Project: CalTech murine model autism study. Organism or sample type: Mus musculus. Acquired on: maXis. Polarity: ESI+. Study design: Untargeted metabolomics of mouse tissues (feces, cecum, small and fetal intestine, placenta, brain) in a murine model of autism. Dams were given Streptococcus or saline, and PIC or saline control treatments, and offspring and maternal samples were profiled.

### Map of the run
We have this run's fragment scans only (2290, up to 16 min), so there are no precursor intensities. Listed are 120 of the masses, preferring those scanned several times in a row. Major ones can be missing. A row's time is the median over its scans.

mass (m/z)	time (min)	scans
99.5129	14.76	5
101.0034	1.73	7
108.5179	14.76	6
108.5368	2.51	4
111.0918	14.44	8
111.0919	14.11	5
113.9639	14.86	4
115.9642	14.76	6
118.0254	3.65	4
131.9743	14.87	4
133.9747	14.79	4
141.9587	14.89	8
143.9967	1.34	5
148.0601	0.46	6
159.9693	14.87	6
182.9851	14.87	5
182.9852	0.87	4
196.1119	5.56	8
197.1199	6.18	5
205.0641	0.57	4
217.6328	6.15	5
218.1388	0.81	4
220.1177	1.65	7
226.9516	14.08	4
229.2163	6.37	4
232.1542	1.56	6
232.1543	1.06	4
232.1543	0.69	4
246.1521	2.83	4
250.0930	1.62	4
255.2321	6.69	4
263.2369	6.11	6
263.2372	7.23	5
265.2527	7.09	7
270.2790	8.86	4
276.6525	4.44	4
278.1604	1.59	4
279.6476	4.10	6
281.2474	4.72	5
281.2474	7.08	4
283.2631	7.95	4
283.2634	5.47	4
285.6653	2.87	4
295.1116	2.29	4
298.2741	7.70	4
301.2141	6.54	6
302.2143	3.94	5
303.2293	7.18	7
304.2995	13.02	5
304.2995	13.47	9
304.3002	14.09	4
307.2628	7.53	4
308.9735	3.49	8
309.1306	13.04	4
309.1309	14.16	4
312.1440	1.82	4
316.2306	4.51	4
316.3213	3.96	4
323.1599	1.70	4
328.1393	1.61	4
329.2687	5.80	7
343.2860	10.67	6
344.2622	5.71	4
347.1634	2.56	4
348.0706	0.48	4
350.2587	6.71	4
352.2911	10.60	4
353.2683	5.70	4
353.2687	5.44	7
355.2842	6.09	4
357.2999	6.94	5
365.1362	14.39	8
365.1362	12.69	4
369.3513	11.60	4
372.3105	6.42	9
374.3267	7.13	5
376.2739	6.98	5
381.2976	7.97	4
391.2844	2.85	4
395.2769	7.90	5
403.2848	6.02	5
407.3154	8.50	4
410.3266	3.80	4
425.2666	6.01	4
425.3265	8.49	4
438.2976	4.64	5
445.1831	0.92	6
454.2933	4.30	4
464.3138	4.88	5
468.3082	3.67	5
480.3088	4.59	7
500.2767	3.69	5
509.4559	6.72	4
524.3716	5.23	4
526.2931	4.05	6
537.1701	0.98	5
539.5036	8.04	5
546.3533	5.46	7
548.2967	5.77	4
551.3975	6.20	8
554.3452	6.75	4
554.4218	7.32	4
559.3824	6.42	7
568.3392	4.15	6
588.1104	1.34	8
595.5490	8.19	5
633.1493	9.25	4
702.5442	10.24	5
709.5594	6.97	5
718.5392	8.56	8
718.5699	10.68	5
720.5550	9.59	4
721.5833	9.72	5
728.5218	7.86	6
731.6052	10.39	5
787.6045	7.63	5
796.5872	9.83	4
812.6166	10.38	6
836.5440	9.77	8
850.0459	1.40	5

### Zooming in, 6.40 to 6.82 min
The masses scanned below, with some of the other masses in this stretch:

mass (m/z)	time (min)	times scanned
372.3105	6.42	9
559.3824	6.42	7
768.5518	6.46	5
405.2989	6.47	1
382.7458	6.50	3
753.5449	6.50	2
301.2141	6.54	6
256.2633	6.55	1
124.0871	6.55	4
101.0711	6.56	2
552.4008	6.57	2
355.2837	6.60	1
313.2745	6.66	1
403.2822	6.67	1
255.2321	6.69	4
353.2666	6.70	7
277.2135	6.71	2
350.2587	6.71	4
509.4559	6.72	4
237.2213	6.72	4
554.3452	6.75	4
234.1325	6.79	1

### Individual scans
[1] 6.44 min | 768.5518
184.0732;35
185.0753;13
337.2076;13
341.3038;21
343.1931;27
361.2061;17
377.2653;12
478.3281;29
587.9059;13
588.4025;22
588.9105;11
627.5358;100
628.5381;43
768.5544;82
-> Assigned ions: 627.5358 C41H71O4+, 478.3281 C24H49NO6P+, 184.0732 C5H15NO4P+. Ion formula probably C43H79NO8P+. Class: Glycerophospholipids.

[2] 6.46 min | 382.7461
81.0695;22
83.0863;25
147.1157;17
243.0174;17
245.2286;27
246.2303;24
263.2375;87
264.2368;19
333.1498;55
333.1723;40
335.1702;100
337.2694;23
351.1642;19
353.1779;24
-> Fragments with one fitting formula: 83.0863 C6H11+, 81.0695 C6H9+.

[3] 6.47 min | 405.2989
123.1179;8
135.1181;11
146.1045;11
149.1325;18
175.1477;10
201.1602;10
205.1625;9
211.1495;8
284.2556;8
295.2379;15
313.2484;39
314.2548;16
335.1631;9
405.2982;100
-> Ion formula probably C25H41O4+. A better scan would help confirm this.

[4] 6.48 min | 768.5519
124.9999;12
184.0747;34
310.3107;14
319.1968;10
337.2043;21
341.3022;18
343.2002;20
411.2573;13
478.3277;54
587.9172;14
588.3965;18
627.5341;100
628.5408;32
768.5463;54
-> Precursor loses C2H8NO4P to 627.5341.

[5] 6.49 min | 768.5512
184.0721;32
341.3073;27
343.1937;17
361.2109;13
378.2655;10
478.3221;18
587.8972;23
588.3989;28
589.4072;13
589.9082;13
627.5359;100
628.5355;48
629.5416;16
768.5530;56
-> Assigned ions: 627.5359 C41H71O4+, 378.2655 C22H36NO4+. Ion formula probably C43H79NO8P+. Class: Glycerophospholipids.

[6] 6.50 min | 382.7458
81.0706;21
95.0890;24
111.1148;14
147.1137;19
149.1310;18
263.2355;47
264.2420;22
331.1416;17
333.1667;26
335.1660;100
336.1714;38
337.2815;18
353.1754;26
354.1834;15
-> Fragments with one fitting formula: 81.0706 C6H9+.

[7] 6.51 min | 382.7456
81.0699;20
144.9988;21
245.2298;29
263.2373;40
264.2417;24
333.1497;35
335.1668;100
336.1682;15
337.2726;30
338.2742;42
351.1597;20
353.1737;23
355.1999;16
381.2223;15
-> Fragments with one fitting formula: 81.0699 C6H9+.

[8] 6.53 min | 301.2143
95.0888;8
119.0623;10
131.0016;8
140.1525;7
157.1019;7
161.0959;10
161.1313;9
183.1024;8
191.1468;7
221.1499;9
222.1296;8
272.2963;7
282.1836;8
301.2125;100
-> Ion formula probably C18H30NaO2+. Another ion of the same compound would help confirm this.

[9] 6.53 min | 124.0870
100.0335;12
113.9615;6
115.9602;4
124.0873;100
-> Ion formula probably C6H10N3+.

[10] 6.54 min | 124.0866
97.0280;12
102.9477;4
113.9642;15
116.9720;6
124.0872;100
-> Ion formula probably C6H10N3+.

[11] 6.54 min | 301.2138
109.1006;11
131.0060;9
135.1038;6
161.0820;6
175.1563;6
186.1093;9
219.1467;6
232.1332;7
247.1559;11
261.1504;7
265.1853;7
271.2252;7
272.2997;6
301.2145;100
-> Ion formula C18H30NaO2+; adduct and structure open. Another ion of the same compound would help confirm this.

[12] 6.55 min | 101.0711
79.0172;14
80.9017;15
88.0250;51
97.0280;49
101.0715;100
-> Likely formula C4H8N2O ([M+H]+, ion C4H9N2O+). Much of the strong signal is not assigned to this ion.

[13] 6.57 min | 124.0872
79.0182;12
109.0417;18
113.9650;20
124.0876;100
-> Ion formula probably C6H10N3+. A better scan would help confirm this.

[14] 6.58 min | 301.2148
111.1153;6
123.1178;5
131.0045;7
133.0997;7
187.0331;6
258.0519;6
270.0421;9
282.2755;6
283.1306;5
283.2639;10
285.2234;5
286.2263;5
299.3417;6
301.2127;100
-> Ion formula probably C18H30NaO2+. Another ion of the same compound would help confirm this.

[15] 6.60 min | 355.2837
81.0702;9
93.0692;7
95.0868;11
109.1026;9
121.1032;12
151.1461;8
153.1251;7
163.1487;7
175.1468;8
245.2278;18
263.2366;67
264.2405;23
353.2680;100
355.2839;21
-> Fragments: 263.2366 C18H31O+, 163.1487 C12H19+, 93.0692 C7H9+, 81.0702 C6H9+. Ion formula C21H39O4+; adduct and structure open.

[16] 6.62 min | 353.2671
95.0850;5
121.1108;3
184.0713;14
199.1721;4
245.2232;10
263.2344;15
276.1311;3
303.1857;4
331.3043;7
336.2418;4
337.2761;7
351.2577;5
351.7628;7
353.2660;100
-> Precursor loses NH3 to 336.2418. Fragments with one fitting formula: 95.0850 C7H11+.

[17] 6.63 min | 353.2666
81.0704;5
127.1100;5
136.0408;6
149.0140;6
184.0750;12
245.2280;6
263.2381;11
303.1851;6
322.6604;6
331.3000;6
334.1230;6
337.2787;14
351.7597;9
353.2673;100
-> Fragments with one fitting formula: 81.0704 C6H9+.

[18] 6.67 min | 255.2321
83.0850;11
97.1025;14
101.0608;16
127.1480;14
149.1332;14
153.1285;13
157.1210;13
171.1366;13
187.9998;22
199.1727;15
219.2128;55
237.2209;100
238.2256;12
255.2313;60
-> Assigned product ions: 237.2209 C16H29O+, 153.1285 C10H17O+, 127.1480 C9H19+, 101.0608 C5H9O2+, 83.0850 C6H11+. Ion formula C16H31O2+; adduct and structure open.

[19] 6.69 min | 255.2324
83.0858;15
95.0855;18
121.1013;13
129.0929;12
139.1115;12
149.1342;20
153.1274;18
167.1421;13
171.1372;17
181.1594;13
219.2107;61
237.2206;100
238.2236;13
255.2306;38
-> Fragment formulas: 219.2107 C16H27+, 95.0855 C7H11+. Ion formula C16H31O2+; adduct and structure open.

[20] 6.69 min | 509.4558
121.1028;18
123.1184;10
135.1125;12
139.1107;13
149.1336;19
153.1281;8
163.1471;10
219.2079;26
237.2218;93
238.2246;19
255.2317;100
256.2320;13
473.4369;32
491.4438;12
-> Ion formula C32H61O4+; adduct and structure open. A better scan would help confirm this.

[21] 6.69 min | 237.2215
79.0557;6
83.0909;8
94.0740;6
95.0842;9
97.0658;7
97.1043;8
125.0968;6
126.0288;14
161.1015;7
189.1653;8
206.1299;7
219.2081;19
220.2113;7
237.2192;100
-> Fragments with one fitting formula: 125.0968 C8H13O+.

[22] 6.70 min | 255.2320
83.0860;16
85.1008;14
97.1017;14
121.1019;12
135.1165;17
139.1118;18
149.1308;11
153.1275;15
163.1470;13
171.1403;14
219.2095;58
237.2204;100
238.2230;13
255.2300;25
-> Fragment formulas: 153.1275 C10H17O+, 139.1118 C9H15O+, 135.1165 C10H15+, 97.1017 C7H13+, 85.1008 C6H13+, 83.0860 C6H11+. Ion formula C16H31O2+; adduct and structure open.

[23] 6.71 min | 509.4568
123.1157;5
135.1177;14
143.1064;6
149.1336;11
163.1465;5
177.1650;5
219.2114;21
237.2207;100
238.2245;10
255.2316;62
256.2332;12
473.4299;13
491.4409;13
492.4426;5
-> Ion formula C32H61O4+; adduct and structure open. A better scan would help confirm this.

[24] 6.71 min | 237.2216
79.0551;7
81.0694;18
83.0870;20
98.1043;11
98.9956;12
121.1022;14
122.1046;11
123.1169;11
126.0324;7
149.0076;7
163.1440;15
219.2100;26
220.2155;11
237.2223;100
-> Peaks explained: 123.1169 C9H15+, 121.1022 C9H13+, 81.0694 C6H9+, 79.0551 C6H7+. Ion formula C16H29O+; adduct and structure open.

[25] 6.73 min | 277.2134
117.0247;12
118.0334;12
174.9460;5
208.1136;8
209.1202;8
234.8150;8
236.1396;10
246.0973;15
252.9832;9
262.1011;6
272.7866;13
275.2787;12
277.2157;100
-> Ion formula C16H30NaO2+; adduct and structure open. Another ion of the same compound would help confirm this.

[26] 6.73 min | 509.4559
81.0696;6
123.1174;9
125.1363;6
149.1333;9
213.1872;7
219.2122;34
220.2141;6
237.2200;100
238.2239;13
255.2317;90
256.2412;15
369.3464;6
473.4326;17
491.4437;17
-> Ion formula C32H61O4+; adduct and structure open. A better scan would help confirm this.

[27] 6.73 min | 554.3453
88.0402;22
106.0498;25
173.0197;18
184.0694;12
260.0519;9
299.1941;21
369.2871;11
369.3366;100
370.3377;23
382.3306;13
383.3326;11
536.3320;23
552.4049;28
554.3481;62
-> Assigned product ions: 369.3366 C23H45O3+, 106.0498 C3H8NO3+. Likely the lipid LPS 20:0 (C26H52NO9P, [M+H]+).

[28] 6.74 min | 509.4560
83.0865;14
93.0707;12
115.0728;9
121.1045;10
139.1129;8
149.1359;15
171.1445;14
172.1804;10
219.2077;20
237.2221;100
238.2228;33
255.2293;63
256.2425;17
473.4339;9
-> Ion formula C32H61O4+; adduct and structure open.

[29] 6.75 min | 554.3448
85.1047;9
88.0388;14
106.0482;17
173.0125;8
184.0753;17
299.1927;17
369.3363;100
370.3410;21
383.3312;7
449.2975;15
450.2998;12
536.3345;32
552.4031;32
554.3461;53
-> Fragment formulas: 536.3345 C26H51NO8P+, 369.3363 C23H45O3+, 184.0753 C12H10NO+, 88.0388 C3H6NO2+. Likely the lipid LPS 20:0 (C26H52NO9P, [M+H]+).

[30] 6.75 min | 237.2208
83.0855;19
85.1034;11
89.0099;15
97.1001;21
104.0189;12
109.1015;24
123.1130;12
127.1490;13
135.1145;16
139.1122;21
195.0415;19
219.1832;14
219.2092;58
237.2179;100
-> Fragments with one fitting formula: 139.1122 C9H15O+, 109.1015 C8H13+, 83.0855 C6H11+.

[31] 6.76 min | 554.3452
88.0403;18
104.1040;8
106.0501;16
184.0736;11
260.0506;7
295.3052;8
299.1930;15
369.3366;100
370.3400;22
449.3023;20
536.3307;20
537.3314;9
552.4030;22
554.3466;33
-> Peaks explained: 449.3023 C23H46O6P+, 369.3366 C23H45O3+. Likely the lipid LPS 20:0 (C26H52NO9P, [M+H]+).

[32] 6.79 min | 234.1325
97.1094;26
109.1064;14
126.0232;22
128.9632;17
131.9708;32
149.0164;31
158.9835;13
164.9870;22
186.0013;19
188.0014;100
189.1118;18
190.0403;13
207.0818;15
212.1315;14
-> Precursor loses CH3NO to 189.1118.

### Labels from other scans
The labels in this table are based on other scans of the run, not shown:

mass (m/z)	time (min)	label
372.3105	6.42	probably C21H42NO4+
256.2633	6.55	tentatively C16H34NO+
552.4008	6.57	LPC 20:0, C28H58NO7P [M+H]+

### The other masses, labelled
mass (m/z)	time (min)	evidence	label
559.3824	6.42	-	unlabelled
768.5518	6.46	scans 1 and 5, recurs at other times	tentatively C43H79NO8P+ (perhaps background, or a peak's tail)
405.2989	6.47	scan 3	tentatively C25H41O4+
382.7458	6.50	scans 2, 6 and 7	unlabelled
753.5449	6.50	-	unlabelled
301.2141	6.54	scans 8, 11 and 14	tentatively C18H30NaO2+
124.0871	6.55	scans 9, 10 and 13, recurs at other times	tentatively C6H10N3+ (perhaps background, or a peak's tail)
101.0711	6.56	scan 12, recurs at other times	probably C4H8N2O [M+H]+ (the spectrum may be mixed) (perhaps background, or a peak's tail)
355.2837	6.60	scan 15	probably C21H39O4+
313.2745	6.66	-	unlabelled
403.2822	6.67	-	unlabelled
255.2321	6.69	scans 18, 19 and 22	probably C16H31O2+
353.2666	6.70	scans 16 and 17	unlabelled
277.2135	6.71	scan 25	probably C16H30NaO2+
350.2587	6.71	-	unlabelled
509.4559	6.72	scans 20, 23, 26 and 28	probably C32H61O4+
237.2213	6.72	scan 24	probably C16H29O+
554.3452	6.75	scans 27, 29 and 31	likely LPS 20:0, C26H52NO9P [M+H]+
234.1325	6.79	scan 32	unlabelled